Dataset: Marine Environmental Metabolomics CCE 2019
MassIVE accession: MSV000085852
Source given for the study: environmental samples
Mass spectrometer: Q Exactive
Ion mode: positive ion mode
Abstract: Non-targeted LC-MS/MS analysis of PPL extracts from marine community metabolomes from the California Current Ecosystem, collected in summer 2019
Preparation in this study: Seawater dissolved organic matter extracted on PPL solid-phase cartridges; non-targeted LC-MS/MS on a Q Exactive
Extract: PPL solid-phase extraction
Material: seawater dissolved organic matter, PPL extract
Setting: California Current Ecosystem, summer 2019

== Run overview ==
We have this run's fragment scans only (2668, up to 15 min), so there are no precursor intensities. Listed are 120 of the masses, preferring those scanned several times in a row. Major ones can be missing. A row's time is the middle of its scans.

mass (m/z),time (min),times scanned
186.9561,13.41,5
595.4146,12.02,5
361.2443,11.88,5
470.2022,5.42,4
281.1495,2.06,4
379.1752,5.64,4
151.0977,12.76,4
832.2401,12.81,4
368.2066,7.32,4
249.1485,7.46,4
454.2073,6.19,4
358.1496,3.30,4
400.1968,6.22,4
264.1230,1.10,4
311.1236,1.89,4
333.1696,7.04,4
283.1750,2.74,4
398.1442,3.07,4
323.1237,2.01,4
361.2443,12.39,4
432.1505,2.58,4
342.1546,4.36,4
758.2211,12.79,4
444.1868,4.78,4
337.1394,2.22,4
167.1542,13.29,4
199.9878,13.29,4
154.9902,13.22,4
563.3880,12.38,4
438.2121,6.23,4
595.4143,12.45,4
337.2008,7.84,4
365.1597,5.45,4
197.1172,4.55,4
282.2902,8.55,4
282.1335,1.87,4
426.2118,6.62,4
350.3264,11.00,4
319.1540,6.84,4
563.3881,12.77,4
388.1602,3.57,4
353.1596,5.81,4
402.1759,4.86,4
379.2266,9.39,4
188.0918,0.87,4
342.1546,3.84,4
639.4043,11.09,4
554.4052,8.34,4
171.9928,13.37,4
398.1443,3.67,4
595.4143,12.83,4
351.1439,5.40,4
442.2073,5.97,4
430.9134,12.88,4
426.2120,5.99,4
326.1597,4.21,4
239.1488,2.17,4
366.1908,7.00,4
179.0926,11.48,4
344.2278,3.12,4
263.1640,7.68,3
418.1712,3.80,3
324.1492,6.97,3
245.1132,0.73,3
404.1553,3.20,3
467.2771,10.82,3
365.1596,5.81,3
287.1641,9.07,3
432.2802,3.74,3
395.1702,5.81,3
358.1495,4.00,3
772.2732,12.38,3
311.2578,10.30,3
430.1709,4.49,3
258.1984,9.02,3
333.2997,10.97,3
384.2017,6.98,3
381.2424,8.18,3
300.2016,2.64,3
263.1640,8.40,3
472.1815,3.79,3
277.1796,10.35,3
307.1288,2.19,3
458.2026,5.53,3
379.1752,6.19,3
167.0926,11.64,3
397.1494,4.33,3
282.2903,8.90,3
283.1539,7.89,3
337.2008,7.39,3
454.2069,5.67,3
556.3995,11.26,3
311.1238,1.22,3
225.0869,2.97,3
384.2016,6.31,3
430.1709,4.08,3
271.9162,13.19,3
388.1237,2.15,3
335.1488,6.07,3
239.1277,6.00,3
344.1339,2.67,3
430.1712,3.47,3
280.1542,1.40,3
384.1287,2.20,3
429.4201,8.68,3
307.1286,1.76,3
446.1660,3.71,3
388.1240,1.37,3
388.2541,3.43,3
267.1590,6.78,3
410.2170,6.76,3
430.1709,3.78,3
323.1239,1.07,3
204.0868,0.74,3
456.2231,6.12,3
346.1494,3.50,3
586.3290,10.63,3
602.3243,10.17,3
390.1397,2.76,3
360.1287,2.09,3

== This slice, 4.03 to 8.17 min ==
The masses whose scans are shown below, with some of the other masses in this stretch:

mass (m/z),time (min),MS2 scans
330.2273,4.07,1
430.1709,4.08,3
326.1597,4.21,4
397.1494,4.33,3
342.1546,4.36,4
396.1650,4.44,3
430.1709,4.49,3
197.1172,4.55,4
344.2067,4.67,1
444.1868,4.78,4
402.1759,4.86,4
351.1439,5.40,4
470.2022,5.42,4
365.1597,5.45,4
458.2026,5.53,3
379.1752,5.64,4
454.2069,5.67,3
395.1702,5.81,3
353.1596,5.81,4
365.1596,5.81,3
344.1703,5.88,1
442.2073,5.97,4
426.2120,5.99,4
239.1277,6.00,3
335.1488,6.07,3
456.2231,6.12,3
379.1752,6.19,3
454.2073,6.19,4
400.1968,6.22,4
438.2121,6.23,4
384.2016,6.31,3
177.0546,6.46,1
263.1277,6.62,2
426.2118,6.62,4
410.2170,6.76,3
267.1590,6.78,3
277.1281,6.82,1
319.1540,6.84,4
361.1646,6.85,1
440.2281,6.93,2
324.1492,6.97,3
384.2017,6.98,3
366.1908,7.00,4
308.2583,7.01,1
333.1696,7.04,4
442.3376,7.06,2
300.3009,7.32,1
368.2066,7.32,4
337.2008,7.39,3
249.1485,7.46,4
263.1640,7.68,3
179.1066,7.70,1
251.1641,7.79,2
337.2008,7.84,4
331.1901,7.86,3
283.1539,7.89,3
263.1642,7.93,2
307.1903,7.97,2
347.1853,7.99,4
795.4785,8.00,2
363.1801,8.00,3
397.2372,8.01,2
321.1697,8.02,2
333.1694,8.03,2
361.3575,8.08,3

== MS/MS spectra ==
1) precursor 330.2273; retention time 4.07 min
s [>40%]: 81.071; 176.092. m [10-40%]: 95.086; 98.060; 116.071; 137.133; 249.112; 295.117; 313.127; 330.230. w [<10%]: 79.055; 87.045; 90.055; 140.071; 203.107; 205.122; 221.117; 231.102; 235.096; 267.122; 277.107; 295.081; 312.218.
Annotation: Ion C17H32NO5+, likely [M+H]+ of C17H31NO5; structure open.
Fragment ions:
- m/z 79.055 C6H7+
- m/z 81.071 C6H9+
- m/z 87.045 C4H7O2+
- m/z 95.086 C7H11+
- m/z 98.060 C5H8NO+
- m/z 116.071 C5H10NO2+
- m/z 137.133 C10H17+ (loss of C7H15NO5)
- m/z 140.071 C7H10NO2+ (loss of C10H22O3)
- m/z 176.092 C7H14NO4+ (loss of C10H18O)
- m/z 312.218 C17H30NO4+ (loss of H2O)
- m/z 330.230 C17H32NO5+ precursor
Candidates for C17H31NO5 [M+H]+, with the chance of each:
- CC(C)=CCCC(C)=CCNC1CC(O)(CO)C(O)C(O)C1O, p=0.10
- not listed, p=0.90

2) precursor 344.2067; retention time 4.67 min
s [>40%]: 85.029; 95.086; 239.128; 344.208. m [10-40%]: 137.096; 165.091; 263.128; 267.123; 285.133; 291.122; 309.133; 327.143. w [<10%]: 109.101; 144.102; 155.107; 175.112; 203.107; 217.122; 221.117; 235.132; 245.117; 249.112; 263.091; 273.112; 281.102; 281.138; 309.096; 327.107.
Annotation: Lipid: CAR 10:2;O2 (C17H29NO6, [M+H]+).
Fragment ions:
- m/z 85.029 C4H5O2+
- m/z 95.086 C7H11+
- m/z 109.101 C8H13+
- m/z 137.096 C9H13O+
- m/z 144.102 C7H14NO2+
- m/z 155.107 C9H15O2+ (loss of C8H15NO4)
- m/z 165.091 C10H13O2+ (loss of C7H17NO4)
- m/z 175.112 C12H15O+
- m/z 217.122 C14H17O2+
- m/z 239.128 C13H19O4+ (loss of C4H11NO2)
- m/z 245.117 C15H17O3+
- m/z 249.112 C14H17O4+
- m/z 263.128 C15H19O4+
- m/z 267.123 C14H19O5+
- m/z 285.133 C14H21O6+ (loss of C3H9N)
- m/z 344.208 C17H30NO6+ precursor

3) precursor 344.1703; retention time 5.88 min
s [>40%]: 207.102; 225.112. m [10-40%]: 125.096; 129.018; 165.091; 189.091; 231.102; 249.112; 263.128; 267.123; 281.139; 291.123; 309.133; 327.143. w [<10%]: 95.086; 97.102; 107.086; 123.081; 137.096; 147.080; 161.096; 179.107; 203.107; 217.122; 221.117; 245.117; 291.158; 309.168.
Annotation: Ion C16H26NO7+, likely [M+NH4]+ of C16H22O7; structure open.
Fragment ions:
- m/z 95.086 C7H11+
- m/z 97.102 C7H13+
- m/z 107.086 C8H11+
- m/z 123.081 C8H11O+
- m/z 125.096 C8H13O+
- m/z 129.018 C5H5O4+
- m/z 137.096 C9H13O+
- m/z 147.080 C10H11O+ (loss of C6H15NO6)
- m/z 161.096 C11H13O+ (loss of C5H13NO6)
- m/z 165.091 C10H13O2+ (loss of C6H13NO5)
- m/z 179.107 C11H15O2+ (loss of C5H11NO5)
- m/z 189.091 C12H13O2+
- m/z 203.107 C13H15O2+
- m/z 207.102 C12H15O3+ (loss of C4H11NO4)
- m/z 217.122 C14H17O2+
- m/z 221.117 C13H17O3+ (loss of C3H9NO4)
- m/z 225.112 C12H17O4+ (loss of C4H9NO3)
- m/z 231.102 C14H15O3+
- m/z 245.117 C15H17O3+
- m/z 249.112 C14H17O4+
- m/z 263.128 C15H19O4+
- m/z 267.123 C14H19O5+ (loss of C2H7NO2)
- m/z 281.139 C15H21O5+ (loss of CH5NO2)
- m/z 291.123 C16H19O5+ (loss of 2 H2O + NH3)

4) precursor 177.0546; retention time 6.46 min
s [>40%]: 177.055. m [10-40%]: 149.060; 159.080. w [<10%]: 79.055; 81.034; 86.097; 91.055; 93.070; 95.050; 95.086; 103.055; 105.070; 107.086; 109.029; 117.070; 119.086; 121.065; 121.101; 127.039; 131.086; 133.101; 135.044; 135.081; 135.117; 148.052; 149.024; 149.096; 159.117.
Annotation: Composition C10H9O3+; not identified further.
Fragment ions:
- m/z 79.055 C6H7+ (loss of C4H2O3)
- m/z 81.034 C5H5O+ (loss of C5H4O2)
- m/z 91.055 C7H7+ (loss of C3H2O3)
- m/z 93.070 C7H9+ (loss of C3O3)
- m/z 95.050 C6H7O+ (loss of C4H2O2)
- m/z 103.055 C8H7+ (loss of C2H2O3)
- m/z 105.070 C8H9+ (loss of C2O3)
- m/z 109.029 C6H5O2+ (loss of C4H4O)
- m/z 121.065 C8H9O+ (loss of C2O2)
- m/z 127.039 C6H7O3+ (loss of C4H2)
- m/z 135.044 C8H7O2+ (loss of C2H2O)
- m/z 149.024 C8H5O3+ (loss of C2H4)
- m/z 149.060 C9H9O2+ (loss of CO)
- m/z 177.055 C10H9O3+ precursor

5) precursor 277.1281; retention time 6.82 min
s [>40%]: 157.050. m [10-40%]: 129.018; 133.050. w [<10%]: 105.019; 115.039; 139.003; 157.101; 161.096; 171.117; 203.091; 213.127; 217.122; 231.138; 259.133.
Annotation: [M+H]+ of C12H20O7; best candidate, uncertain: Triethyl citrate, CCOC(=O)CC(O)(CC(=O)OCC)C(=O)OCC.
Fragment ions:
- m/z 105.019 C3H5O4+ (loss of C9H16O3)
- m/z 129.018 C5H5O4+ (loss of C7H16O3)
- m/z 133.050 C5H9O4+ (loss of C7H12O3)
- m/z 157.050 C7H9O4+ (loss of C5H12O3)
Candidates for C12H20O7 [M+H]+, with the chance of each:
- Triethyl citrate, CCOC(=O)CC(O)(CC(=O)OCC)C(=O)OCC, p=0.62
- not listed, p=0.38

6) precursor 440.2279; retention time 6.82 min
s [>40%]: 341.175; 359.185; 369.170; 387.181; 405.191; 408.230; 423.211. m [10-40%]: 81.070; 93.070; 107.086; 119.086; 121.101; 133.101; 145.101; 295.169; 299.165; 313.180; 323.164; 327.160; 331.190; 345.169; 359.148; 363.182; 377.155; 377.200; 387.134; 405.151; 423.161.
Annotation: Ion C22H34NO8+, likely [M+NH4]+ of C22H30O8; structure open.
Fragment ions:
- m/z 81.070 C6H9+
- m/z 93.070 C7H9+
- m/z 107.086 C8H11+
- m/z 119.086 C9H11+
- m/z 295.169 C20H23O2+
- m/z 299.165 C19H23O3+
- m/z 313.180 C20H25O3+
- m/z 323.164 C21H23O3+
- m/z 327.160 C20H23O4+
- m/z 331.190 C20H27O4+ (loss of C2H7NO4)
- m/z 341.175 C21H25O4+
- m/z 359.185 C21H27O5+
- m/z 363.182 C20H27O6+ (loss of C2H7NO2)
- m/z 369.170 C22H25O5+
- m/z 387.181 C22H27O6+ (loss of 2 H2O + NH3)
- m/z 405.191 C22H29O7+ (loss of H2O + NH3)

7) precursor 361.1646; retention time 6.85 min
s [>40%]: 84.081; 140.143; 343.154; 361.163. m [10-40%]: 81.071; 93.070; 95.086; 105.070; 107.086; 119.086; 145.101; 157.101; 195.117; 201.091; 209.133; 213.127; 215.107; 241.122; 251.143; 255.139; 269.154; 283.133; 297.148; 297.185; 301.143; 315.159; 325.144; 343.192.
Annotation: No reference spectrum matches. No formula scored well. Mass differences fit 2 H2O to 325.144, CH2O2 + H2O to 297.148, C6H10O4 to 215.107. By mass alone: 157.101 C12H13+, 140.143 C9H18N+, 119.086 C9H11+, 107.086 C8H11+, 105.070 C8H9+, 95.086 C7H11+, 93.070 C7H9+, 84.081 C5H10N+, 81.071 C6H9+. Often a marker: 84.081 (lysine or pipecolate immonium); isomers are possible.

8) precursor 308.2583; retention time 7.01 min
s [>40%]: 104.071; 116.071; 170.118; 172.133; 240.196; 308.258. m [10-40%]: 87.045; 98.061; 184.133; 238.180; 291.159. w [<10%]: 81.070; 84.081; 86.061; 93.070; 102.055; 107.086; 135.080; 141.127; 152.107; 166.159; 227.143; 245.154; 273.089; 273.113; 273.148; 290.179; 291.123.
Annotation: Composition C19H34NO2+; not identified further.
Fragment ions:
- m/z 81.070 C6H9+
- m/z 84.081 C5H10N+
- m/z 86.061 C4H8NO+
- m/z 87.045 C4H7O2+
- m/z 98.061 C5H8NO+
- m/z 102.055 C4H8NO2+
- m/z 104.071 C4H10NO2+
- m/z 107.086 C8H11+
- m/z 116.071 C5H10NO2+ (loss of C14H24)
- m/z 141.127 C9H17O+ (loss of C10H17NO)
- m/z 152.107 C9H14NO+ (loss of C10H20O)
- m/z 166.159 C11H20N+ (loss of C8H14O2)
- m/z 170.118 C9H16NO2+ (loss of C10H18)
- m/z 172.133 C9H18NO2+ (loss of C10H16)
- m/z 184.133 C10H18NO2+ (loss of C9H16)
- m/z 238.180 C14H24NO2+ (loss of C5H10)
- m/z 240.196 C14H26NO2+ (loss of C5H8)
- m/z 308.258 C19H34NO2+ precursor

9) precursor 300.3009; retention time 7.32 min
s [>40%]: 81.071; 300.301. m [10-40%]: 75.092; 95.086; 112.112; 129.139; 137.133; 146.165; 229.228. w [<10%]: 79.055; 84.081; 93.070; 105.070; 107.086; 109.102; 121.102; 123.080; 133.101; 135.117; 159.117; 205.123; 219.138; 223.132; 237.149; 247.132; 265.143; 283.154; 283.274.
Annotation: Ion C17H38N3O+, likely [M+H]+ of C17H37N3O; structure open.
Fragment ions:
- m/z 75.092 C3H11N2+
- m/z 79.055 C6H7+
- m/z 81.071 C6H9+
- m/z 84.081 C5H10N+
- m/z 93.070 C7H9+
- m/z 95.086 C7H11+
- m/z 107.086 C8H11+
- m/z 109.102 C8H13+
- m/z 112.112 C7H14N+ (loss of C10H24N2O)
- m/z 129.139 C7H17N2+ (loss of C10H21NO)
- m/z 137.133 C10H17+
- m/z 146.165 C7H20N3+ (loss of C10H18O)
- m/z 229.228 C13H29N2O+ (loss of C4H9N)
- m/z 300.301 C17H38N3O+ precursor

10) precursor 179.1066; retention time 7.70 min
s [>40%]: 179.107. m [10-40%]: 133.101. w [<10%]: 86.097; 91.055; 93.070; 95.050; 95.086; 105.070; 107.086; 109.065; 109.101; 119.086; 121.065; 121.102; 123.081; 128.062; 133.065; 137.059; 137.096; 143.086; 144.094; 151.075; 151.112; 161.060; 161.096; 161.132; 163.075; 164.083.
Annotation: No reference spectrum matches. No formula scored well. Mass differences fit H2O to 161.096, CO to 151.112, 2 H2O to 143.086, C2H4O2 to 119.086. By mass alone: 161.096 C11H13O+, 151.112 C10H15O+, 137.096 C9H13O+, 123.081 C8H11O+, 121.065 C8H9O+, 119.086 C9H11+, 109.101 C8H13+, 109.065 C7H9O+, 107.086 C8H11+, 105.070 C8H9+, 95.086 C7H11+, 95.050 C6H7O+, 93.070 C7H9+, 91.055 C7H7+, 86.097 C5H12N+. Often a marker: 91.055 (benzyl or tropylium), 86.097 (leucine or isoleucine immonium); isomers are possible.

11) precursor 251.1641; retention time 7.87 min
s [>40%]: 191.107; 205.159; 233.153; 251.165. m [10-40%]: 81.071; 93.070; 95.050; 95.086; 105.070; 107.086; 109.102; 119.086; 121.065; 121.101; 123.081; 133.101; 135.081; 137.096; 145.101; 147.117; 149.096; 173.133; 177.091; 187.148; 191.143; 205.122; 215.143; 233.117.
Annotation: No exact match. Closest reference: artemisinin, CC1CCC2C(C)C(=O)OC3OC4(C)CCC1C32OO4 ([M+H-H2O]+ 265.1434), shifted by -13.9793 (+H2 -O). Ion formula C15H23O3+. Suggests a carbonyl reduced to CH2. Treat the relationship as a lead only.
Fragment ions:
- m/z 81.071 C6H9+ (loss of C9H14O3)
- m/z 93.070 C7H9+ (loss of C8H14O3)
- m/z 95.050 C6H7O+ (loss of C9H16O2)
- m/z 95.086 C7H11+ (loss of C8H12O3)
- m/z 105.070 C8H9+ (loss of C7H14O3)
- m/z 107.086 C8H11+ (loss of C7H12O3)
- m/z 109.102 C8H13+ (loss of C7H10O3)
- m/z 119.086 C9H11+ (loss of C6H12O3)
- m/z 121.065 C8H9O+ (loss of C7H14O2)
- m/z 123.081 C8H11O+ (loss of C7H12O2)
- m/z 135.081 C9H11O+ (loss of C6H12O2)
- m/z 137.096 C9H13O+ (loss of C6H10O2)
- m/z 147.117 C11H15+ (loss of C4H8O3)
- m/z 149.096 C10H13O+ (loss of C5H10O2)
- m/z 173.133 C13H17+ (loss of C2H6O3)
- m/z 177.091 C11H13O2+ (loss of C4H10O)
- m/z 187.148 C14H19+ (loss of CH2O2 + H2O)
- m/z 191.107 C12H15O2+ (loss of C3H8O)
- m/z 191.143 C13H19O+ (loss of C2H4O2)
- m/z 205.122 C13H17O2+ (loss of C2H6O)
- m/z 205.159 C14H21O+ (loss of CH2O2)
- m/z 215.143 C15H19O+ (loss of 2 H2O)
- m/z 233.153 C15H21O2+ (loss of H2O)
- m/z 251.165 C15H23O3+ precursor

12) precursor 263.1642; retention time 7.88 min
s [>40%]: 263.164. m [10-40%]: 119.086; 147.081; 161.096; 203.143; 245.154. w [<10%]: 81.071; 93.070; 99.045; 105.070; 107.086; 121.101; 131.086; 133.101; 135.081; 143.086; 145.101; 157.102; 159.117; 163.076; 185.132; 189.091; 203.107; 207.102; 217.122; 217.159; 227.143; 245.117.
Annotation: Composition C16H23O3+; not identified further.
Fragment ions:
- m/z 81.071 C6H9+ (loss of C10H14O3)
- m/z 93.070 C7H9+ (loss of C9H14O3)
- m/z 99.045 C5H7O2+ (loss of C11H16O)
- m/z 105.070 C8H9+ (loss of C8H14O3)
- m/z 107.086 C8H11+ (loss of C8H12O3)
- m/z 119.086 C9H11+ (loss of C7H12O3)
- m/z 131.086 C10H11+ (loss of C6H12O3)
- m/z 135.081 C9H11O+ (loss of C7H12O2)
- m/z 143.086 C11H11+ (loss of C5H12O3)
- m/z 147.081 C10H11O+ (loss of C6H12O2)
- m/z 157.102 C12H13+ (loss of C4H10O3)
- m/z 159.117 C12H15+ (loss of C4H8O3)
- m/z 161.096 C11H13O+ (loss of C5H10O2)
- m/z 163.076 C10H11O2+ (loss of C6H12O)
- m/z 185.132 C14H17+ (loss of C2H6O3)
- m/z 189.091 C12H13O2+ (loss of C4H10O)
- m/z 203.107 C13H15O2+ (loss of C3H8O)
- m/z 203.143 C14H19O+ (loss of C2H4O2)
- m/z 207.102 C12H15O3+ (loss of C4H8)
- m/z 217.122 C14H17O2+ (loss of C2H6O)
- m/z 217.159 C15H21O+ (loss of CH2O2)
- m/z 245.154 C16H21O2+ (loss of H2O)
- m/z 263.164 C16H23O3+ precursor

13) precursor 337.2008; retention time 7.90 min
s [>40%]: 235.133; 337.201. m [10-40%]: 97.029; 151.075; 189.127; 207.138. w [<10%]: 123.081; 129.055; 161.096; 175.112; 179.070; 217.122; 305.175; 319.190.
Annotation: Ion C19H29O5+, likely [M+H]+ of C19H28O5; structure open.
Fragment ions:
- m/z 97.029 C5H5O2+
- m/z 123.081 C8H11O+
- m/z 129.055 C6H9O3+
- m/z 151.075 C9H11O2+ (loss of C10H18O3)
- m/z 161.096 C11H13O+ (loss of C8H16O4)
- m/z 175.112 C12H15O+ (loss of C7H14O4)
- m/z 179.070 C10H11O3+ (loss of C9H18O2)
- m/z 189.127 C13H17O+ (loss of C6H12O4)
- m/z 207.138 C13H19O2+ (loss of C6H10O3)
- m/z 217.122 C14H17O2+ (loss of C5H12O3)
- m/z 235.133 C14H19O3+ (loss of C5H10O2)
- m/z 337.201 C19H29O5+ precursor

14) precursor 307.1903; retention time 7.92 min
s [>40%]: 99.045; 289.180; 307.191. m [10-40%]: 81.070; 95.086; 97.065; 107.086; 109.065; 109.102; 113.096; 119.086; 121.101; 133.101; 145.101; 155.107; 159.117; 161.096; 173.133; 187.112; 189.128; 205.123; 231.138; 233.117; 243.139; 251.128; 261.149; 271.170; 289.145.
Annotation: Composition C18H27O4+; not identified further.
Fragment ions:
- m/z 81.070 C6H9+
- m/z 95.086 C7H11+
- m/z 97.065 C6H9O+
- m/z 99.045 C5H7O2+
- m/z 107.086 C8H11+
- m/z 109.065 C7H9O+ (loss of C11H18O3)
- m/z 109.102 C8H13+ (loss of C10H14O4)
- m/z 113.096 C7H13O+ (loss of C11H14O3)
- m/z 119.086 C9H11+ (loss of C9H16O4)
- m/z 155.107 C9H15O2+ (loss of C9H12O2)
- m/z 159.117 C12H15+ (loss of C6H12O4)
- m/z 161.096 C11H13O+ (loss of C7H14O3)
- m/z 173.133 C13H17+ (loss of C5H10O4)
- m/z 187.112 C13H15O+ (loss of C5H12O3)
- m/z 189.128 C13H17O+ (loss of C5H10O3)
- m/z 205.123 C13H17O2+ (loss of C5H10O2)
- m/z 231.138 C15H19O2+ (loss of C3H8O2)
- m/z 233.117 C14H17O3+ (loss of C4H10O)
- m/z 243.139 C16H19O2+
- m/z 251.128 C14H19O4+ (loss of C4H8)
- m/z 261.149 C16H21O3+ (loss of C2H6O)
- m/z 271.170 C18H23O2+ (loss of 2 H2O)
- m/z 289.180 C18H25O3+ (loss of H2O)
- m/z 307.191 C18H27O4+ precursor

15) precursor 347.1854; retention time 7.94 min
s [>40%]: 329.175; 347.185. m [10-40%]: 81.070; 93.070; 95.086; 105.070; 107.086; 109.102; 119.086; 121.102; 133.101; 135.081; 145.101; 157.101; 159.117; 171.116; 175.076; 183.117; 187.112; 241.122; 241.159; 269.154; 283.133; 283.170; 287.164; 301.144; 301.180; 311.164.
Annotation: Composition C20H27O5+; not identified further.
Fragment ions:
- m/z 81.070 C6H9+
- m/z 93.070 C7H9+
- m/z 95.086 C7H11+
- m/z 105.070 C8H9+
- m/z 107.086 C8H11+
- m/z 109.102 C8H13+
- m/z 119.086 C9H11+
- m/z 135.081 C9H11O+
- m/z 157.101 C12H13+ (loss of C8H14O5)
- m/z 159.117 C12H15+ (loss of C8H12O5)
- m/z 171.116 C13H15+ (loss of C7H12O5)
- m/z 175.076 C11H11O2+ (loss of C9H16O3)
- m/z 183.117 C14H15+ (loss of C6H12O5)
- m/z 187.112 C13H15O+ (loss of C7H12O4)
- m/z 241.122 C16H17O2+ (loss of C4H10O3)
- m/z 241.159 C17H21O+ (loss of C3H6O4)
- m/z 269.154 C18H21O2+ (loss of C2H6O3)
- m/z 283.133 C18H19O3+
- m/z 283.170 C19H23O2+ (loss of CH2O2 + H2O)
- m/z 287.164 C18H23O3+ (loss of C2H4O2)
- m/z 301.144 C18H21O4+ (loss of C2H6O)
- m/z 301.180 C19H25O3+ (loss of CH2O2)
- m/z 311.164 C20H23O3+ (loss of 2 H2O)
- m/z 329.175 C20H25O4+ (loss of H2O)
- m/z 347.185 C20H27O5+ precursor

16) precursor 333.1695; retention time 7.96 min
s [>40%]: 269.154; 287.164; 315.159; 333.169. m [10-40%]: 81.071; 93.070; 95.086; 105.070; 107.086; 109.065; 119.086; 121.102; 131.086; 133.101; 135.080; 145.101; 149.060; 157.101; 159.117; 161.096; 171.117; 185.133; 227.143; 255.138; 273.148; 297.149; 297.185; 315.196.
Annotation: Composition C19H25O5+; not identified further.
Fragment ions:
- m/z 81.071 C6H9+
- m/z 93.070 C7H9+
- m/z 95.086 C7H11+
- m/z 105.070 C8H9+
- m/z 107.086 C8H11+
- m/z 109.065 C7H9O+
- m/z 119.086 C9H11+
- m/z 131.086 C10H11+
- m/z 135.080 C9H11O+ (loss of C10H14O4)
- m/z 149.060 C9H9O2+ (loss of C10H16O3)
- m/z 157.101 C12H13+ (loss of C7H12O5)
- m/z 159.117 C12H15+ (loss of C7H10O5)
- m/z 161.096 C11H13O+ (loss of C8H12O4)
- m/z 171.117 C13H15+ (loss of C6H10O5)
- m/z 185.133 C14H17+ (loss of C5H8O5)
- m/z 227.143 C16H19O+ (loss of C3H6O4)
- m/z 255.138 C17H19O2+ (loss of C2H6O3)
- m/z 269.154 C18H21O2+ (loss of CH2O2 + H2O)
- m/z 273.148 C17H21O3+ (loss of C2H4O2)
- m/z 287.164 C18H23O3+ (loss of CH2O2)
- m/z 297.149 C19H21O3+ (loss of 2 H2O)
- m/z 315.159 C19H23O4+ (loss of H2O)
- m/z 333.169 C19H25O5+ precursor

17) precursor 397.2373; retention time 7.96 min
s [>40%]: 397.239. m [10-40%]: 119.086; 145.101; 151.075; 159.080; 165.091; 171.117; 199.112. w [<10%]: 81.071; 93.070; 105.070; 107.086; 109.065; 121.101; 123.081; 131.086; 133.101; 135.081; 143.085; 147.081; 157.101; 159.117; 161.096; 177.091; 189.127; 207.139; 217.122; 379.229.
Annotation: Level 4: C25H33O4+.
Fragment ions:
- m/z 81.071 C6H9+
- m/z 93.070 C7H9+
- m/z 105.070 C8H9+
- m/z 107.086 C8H11+
- m/z 109.065 C7H9O+
- m/z 119.086 C9H11+
- m/z 123.081 C8H11O+
- m/z 131.086 C10H11+
- m/z 135.081 C9H11O+
- m/z 143.085 C11H11+
- m/z 147.081 C10H11O+
- m/z 151.075 C9H11O2+
- m/z 157.101 C12H13+
- m/z 159.080 C11H11O+
- m/z 159.117 C12H15+
- m/z 161.096 C11H13O+
- m/z 165.091 C10H13O2+
- m/z 171.117 C13H15+
- m/z 177.091 C11H13O2+
- m/z 189.127 C13H17O+
- m/z 199.112 C14H15O+ (loss of C11H18O3)
- m/z 207.139 C13H19O2+ (loss of C12H14O2)
- m/z 217.122 C14H17O2+ (loss of C11H16O2)
- m/z 397.239 C25H33O4+ precursor

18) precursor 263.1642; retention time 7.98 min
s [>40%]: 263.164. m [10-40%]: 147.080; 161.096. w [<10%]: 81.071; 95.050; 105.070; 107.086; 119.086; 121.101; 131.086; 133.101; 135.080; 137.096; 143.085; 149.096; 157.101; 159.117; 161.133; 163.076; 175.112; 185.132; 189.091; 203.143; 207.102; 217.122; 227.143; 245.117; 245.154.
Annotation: Composition C16H23O3+; not identified further.
Fragment ions:
- m/z 81.071 C6H9+ (loss of C10H14O3)
- m/z 95.050 C6H7O+ (loss of C10H16O2)
- m/z 105.070 C8H9+ (loss of C8H14O3)
- m/z 107.086 C8H11+ (loss of C8H12O3)
- m/z 119.086 C9H11+ (loss of C7H12O3)
- m/z 131.086 C10H11+ (loss of C6H12O3)
- m/z 135.080 C9H11O+ (loss of C7H12O2)
- m/z 137.096 C9H13O+ (loss of C7H10O2)
- m/z 143.085 C11H11+ (loss of C5H12O3)
- m/z 147.080 C10H11O+ (loss of C6H12O2)
- m/z 149.096 C10H13O+ (loss of C6H10O2)
- m/z 157.101 C12H13+ (loss of C4H10O3)
- m/z 159.117 C12H15+ (loss of C4H8O3)
- m/z 161.096 C11H13O+ (loss of C5H10O2)
- m/z 161.133 C12H17+ (loss of C4H6O3)
- m/z 163.076 C10H11O2+ (loss of C6H12O)
- m/z 175.112 C12H15O+ (loss of C4H8O2)
- m/z 185.132 C14H17+ (loss of C2H6O3)
- m/z 189.091 C12H13O2+ (loss of C4H10O)
- m/z 203.143 C14H19O+ (loss of C2H4O2)
- m/z 207.102 C12H15O3+ (loss of C4H8)
- m/z 217.122 C14H17O2+ (loss of C2H6O)
- m/z 245.154 C16H21O2+ (loss of H2O)
- m/z 263.164 C16H23O3+ precursor

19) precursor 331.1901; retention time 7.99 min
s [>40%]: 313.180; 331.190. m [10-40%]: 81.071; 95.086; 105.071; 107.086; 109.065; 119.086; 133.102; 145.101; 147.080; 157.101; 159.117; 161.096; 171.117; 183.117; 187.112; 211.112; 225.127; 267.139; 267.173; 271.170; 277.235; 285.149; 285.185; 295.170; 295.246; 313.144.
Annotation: Composition C20H27O4+; not identified further.
Fragment ions:
- m/z 81.071 C6H9+
- m/z 95.086 C7H11+
- m/z 105.071 C8H9+
- m/z 107.086 C8H11+
- m/z 109.065 C7H9O+
- m/z 119.086 C9H11+
- m/z 147.080 C10H11O+ (loss of C10H16O3)
- m/z 157.101 C12H13+ (loss of C8H14O4)
- m/z 159.117 C12H15+ (loss of C8H12O4)
- m/z 161.096 C11H13O+ (loss of C9H14O3)
- m/z 171.117 C13H15+ (loss of C7H12O4)
- m/z 183.117 C14H15+ (loss of C6H12O4)
- m/z 187.112 C13H15O+ (loss of C7H12O3)
- m/z 211.112 C15H15O+ (loss of C5H12O3)
- m/z 225.127 C16H17O+ (loss of C4H10O3)
- m/z 267.139 C18H19O2+
- m/z 271.170 C18H23O2+ (loss of C2H4O2)
- m/z 285.149 C18H21O3+ (loss of C2H6O)
- m/z 285.185 C19H25O2+ (loss of CH2O2)
- m/z 295.170 C20H23O2+ (loss of 2 H2O)
- m/z 313.180 C20H25O3+ (loss of H2O)
- m/z 331.190 C20H27O4+ precursor

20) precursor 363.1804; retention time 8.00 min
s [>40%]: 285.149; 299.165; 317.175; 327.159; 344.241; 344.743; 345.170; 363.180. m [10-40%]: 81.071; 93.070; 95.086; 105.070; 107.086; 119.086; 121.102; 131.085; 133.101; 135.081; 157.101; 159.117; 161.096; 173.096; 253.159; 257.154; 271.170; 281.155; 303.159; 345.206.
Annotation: Ion C20H27O6+, likely [M+H]+ of C20H26O6; structure open.
Fragment ions:
- m/z 81.071 C6H9+
- m/z 93.070 C7H9+
- m/z 95.086 C7H11+
- m/z 105.070 C8H9+
- m/z 107.086 C8H11+
- m/z 119.086 C9H11+
- m/z 131.085 C10H11+
- m/z 135.081 C9H11O+
- m/z 157.101 C12H13+
- m/z 159.117 C12H15+
- m/z 161.096 C11H13O+
- m/z 173.096 C12H13O+ (loss of C8H14O5)
- m/z 253.159 C18H21O+ (loss of C2H6O5)
- m/z 257.154 C17H21O2+ (loss of C3H6O4)
- m/z 271.170 C18H23O2+ (loss of C2H4O4)
- m/z 281.155 C19H21O2+
- m/z 285.149 C18H21O3+ (loss of C2H6O3)
- m/z 299.165 C19H23O3+ (loss of CH2O2 + H2O)
- m/z 303.159 C18H23O4+ (loss of C2H4O2)
- m/z 317.175 C19H25O4+ (loss of CH2O2)
- m/z 327.159 C20H23O4+ (loss of 2 H2O)
- m/z 345.170 C20H25O5+ (loss of H2O)
- m/z 363.180 C20H27O6+ precursor

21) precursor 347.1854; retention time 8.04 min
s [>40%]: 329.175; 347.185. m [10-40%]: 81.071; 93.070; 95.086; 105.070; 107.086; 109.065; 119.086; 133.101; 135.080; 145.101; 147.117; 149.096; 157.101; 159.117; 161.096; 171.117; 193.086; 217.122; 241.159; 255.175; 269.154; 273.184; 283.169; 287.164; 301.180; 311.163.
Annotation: Composition C20H27O5+; not identified further.
Fragment ions:
- m/z 81.071 C6H9+
- m/z 93.070 C7H9+
- m/z 95.086 C7H11+
- m/z 105.070 C8H9+
- m/z 107.086 C8H11+
- m/z 109.065 C7H9O+
- m/z 119.086 C9H11+
- m/z 135.080 C9H11O+
- m/z 147.117 C11H15+
- m/z 149.096 C10H13O+ (loss of C10H14O4)
- m/z 157.101 C12H13+ (loss of C8H14O5)
- m/z 159.117 C12H15+ (loss of C8H12O5)
- m/z 161.096 C11H13O+ (loss of C9H14O4)
- m/z 171.117 C13H15+ (loss of C7H12O5)
- m/z 193.086 C11H13O3+ (loss of C9H14O2)
- m/z 217.122 C14H17O2+ (loss of C6H10O3)
- m/z 241.159 C17H21O+ (loss of C3H6O4)
- m/z 255.175 C18H23O+ (loss of C2H4O4)
- m/z 269.154 C18H21O2+ (loss of C2H6O3)
- m/z 283.169 C19H23O2+ (loss of CH2O2 + H2O)
- m/z 287.164 C18H23O3+ (loss of C2H4O2)
- m/z 301.180 C19H25O3+ (loss of CH2O2)
- m/z 329.175 C20H25O4+ (loss of H2O)
- m/z 347.185 C20H27O5+ precursor

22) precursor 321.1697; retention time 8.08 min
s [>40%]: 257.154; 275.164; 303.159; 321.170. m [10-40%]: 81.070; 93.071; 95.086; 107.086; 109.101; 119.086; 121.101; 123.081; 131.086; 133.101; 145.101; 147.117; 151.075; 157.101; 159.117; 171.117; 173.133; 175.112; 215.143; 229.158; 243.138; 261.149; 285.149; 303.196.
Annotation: Level 3: related to the [M+H]+ ion of Burrodin, C=C1C(=O)OC2CC(C)C3C(O)CC(=O)C3(C)CC12, with +C3H4O (+56.0262 Da). Ion C18H25O5+, neutral C18H24O5. The scaffold is a hypothesis.
Fragment ions:
- m/z 81.070 C6H9+
- m/z 93.071 C7H9+
- m/z 95.086 C7H11+
- m/z 107.086 C8H11+
- m/z 109.101 C8H13+
- m/z 119.086 C9H11+
- m/z 123.081 C8H11O+ (loss of C10H14O4)
- m/z 131.086 C10H11+ (loss of C8H14O5)
- m/z 147.117 C11H15+ (loss of C7H10O5)
- m/z 151.075 C9H11O2+ (loss of C9H14O3)
- m/z 157.101 C12H13+ (loss of C6H12O5)
- m/z 159.117 C12H15+ (loss of C6H10O5)
- m/z 173.133 C13H17+ (loss of C5H8O5)
- m/z 175.112 C12H15O+ (loss of C6H10O4)
- m/z 215.143 C15H19O+ (loss of C3H6O4)
- m/z 243.138 C16H19O2+ (loss of C2H6O3)
- m/z 257.154 C17H21O2+ (loss of CH2O2 + H2O)
- m/z 261.149 C16H21O3+ (loss of C2H4O2)
- m/z 275.164 C17H23O3+ (loss of CH2O2)
- m/z 285.149 C18H21O3+ (loss of 2 H2O)
- m/z 303.159 C18H23O4+ (loss of H2O)
- m/z 321.170 C18H25O5+ precursor

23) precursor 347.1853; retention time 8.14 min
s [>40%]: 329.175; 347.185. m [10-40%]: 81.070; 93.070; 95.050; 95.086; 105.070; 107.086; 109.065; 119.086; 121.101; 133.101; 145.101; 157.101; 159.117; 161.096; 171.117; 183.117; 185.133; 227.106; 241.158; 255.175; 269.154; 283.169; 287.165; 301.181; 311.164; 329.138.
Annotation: Composition C20H27O5+; not identified further.
Fragment ions:
- m/z 81.070 C6H9+
- m/z 93.070 C7H9+
- m/z 95.050 C6H7O+
- m/z 95.086 C7H11+
- m/z 105.070 C8H9+
- m/z 107.086 C8H11+
- m/z 109.065 C7H9O+
- m/z 119.086 C9H11+
- m/z 157.101 C12H13+ (loss of C8H14O5)
- m/z 159.117 C12H15+ (loss of C8H12O5)
- m/z 161.096 C11H13O+ (loss of C9H14O4)
- m/z 171.117 C13H15+ (loss of C7H12O5)
- m/z 183.117 C14H15+ (loss of C6H12O5)
- m/z 185.133 C14H17+ (loss of C6H10O5)
- m/z 227.106 C15H15O2+ (loss of C5H12O3)
- m/z 241.158 C17H21O+ (loss of C3H6O4)
- m/z 255.175 C18H23O+ (loss of C2H4O4)
- m/z 269.154 C18H21O2+ (loss of C2H6O3)
- m/z 283.169 C19H23O2+ (loss of CH2O2 + H2O)
- m/z 287.165 C18H23O3+ (loss of C2H4O2)
- m/z 301.181 C19H25O3+ (loss of CH2O2)
- m/z 311.164 C20H23O3+ (loss of 2 H2O)
- m/z 329.175 C20H25O4+ (loss of H2O)
- m/z 347.185 C20H27O5+ precursor

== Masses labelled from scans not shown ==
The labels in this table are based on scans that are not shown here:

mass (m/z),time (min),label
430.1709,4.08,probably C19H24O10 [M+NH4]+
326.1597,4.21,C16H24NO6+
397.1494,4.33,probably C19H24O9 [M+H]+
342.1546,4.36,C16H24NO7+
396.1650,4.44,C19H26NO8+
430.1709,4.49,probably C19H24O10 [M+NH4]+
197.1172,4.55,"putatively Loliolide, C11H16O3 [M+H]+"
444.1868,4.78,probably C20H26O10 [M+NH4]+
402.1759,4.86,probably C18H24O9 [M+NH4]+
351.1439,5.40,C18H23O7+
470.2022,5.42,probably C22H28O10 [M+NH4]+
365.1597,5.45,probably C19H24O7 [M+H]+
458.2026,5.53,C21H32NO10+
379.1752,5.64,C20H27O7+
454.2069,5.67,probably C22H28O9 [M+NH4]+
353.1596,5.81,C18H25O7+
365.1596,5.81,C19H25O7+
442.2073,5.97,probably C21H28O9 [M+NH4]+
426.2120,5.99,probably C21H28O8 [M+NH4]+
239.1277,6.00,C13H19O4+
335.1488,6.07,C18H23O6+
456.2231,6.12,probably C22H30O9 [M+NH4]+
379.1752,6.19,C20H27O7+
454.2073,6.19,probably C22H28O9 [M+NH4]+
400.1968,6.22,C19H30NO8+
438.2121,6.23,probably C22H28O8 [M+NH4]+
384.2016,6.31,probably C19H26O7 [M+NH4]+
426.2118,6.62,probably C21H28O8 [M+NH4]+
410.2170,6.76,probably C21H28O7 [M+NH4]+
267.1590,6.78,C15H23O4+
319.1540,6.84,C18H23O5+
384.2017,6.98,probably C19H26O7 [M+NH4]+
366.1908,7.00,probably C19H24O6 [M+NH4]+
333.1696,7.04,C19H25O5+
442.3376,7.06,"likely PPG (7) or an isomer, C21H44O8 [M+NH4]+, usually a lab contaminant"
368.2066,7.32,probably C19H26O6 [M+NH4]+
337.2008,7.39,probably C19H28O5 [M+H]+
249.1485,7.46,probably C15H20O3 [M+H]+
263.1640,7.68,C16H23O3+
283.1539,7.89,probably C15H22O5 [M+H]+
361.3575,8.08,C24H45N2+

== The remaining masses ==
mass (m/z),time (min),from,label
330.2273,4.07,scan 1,probably C17H31NO5 [M+H]+
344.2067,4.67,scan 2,"CAR 10:2;O2, C17H29NO6 [M+H]+"
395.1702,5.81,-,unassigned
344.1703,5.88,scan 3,probably C16H22O7 [M+NH4]+
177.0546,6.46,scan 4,C10H9O3+
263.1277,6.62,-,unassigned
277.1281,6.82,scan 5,"tentatively Triethyl citrate, C12H20O7 [M+H]+, usually a lab contaminant"
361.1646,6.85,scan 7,unassigned
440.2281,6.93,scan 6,probably C22H30O8 [M+NH4]+
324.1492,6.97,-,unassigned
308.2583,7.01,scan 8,C19H34NO2+
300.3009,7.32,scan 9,probably C17H37N3O [M+H]+
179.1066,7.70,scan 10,unassigned
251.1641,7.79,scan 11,C15H23O3+
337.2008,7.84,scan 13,probably C19H28O5 [M+H]+
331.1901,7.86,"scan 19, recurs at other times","C20H27O4+ (perhaps background, or a peak's tail)"
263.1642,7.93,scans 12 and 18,C16H23O3+
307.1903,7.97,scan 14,C18H27O4+
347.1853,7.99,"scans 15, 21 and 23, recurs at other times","C20H27O5+ (perhaps background, or a peak's tail)"
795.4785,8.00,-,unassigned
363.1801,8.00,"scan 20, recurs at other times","probably C20H26O6 [M+H]+ (perhaps background, or a peak's tail)"
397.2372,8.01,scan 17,C25H33O4+
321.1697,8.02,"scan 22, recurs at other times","probably C18H24O5 [M+H]+ (perhaps background, or a peak's tail)"
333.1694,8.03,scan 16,C19H25O5+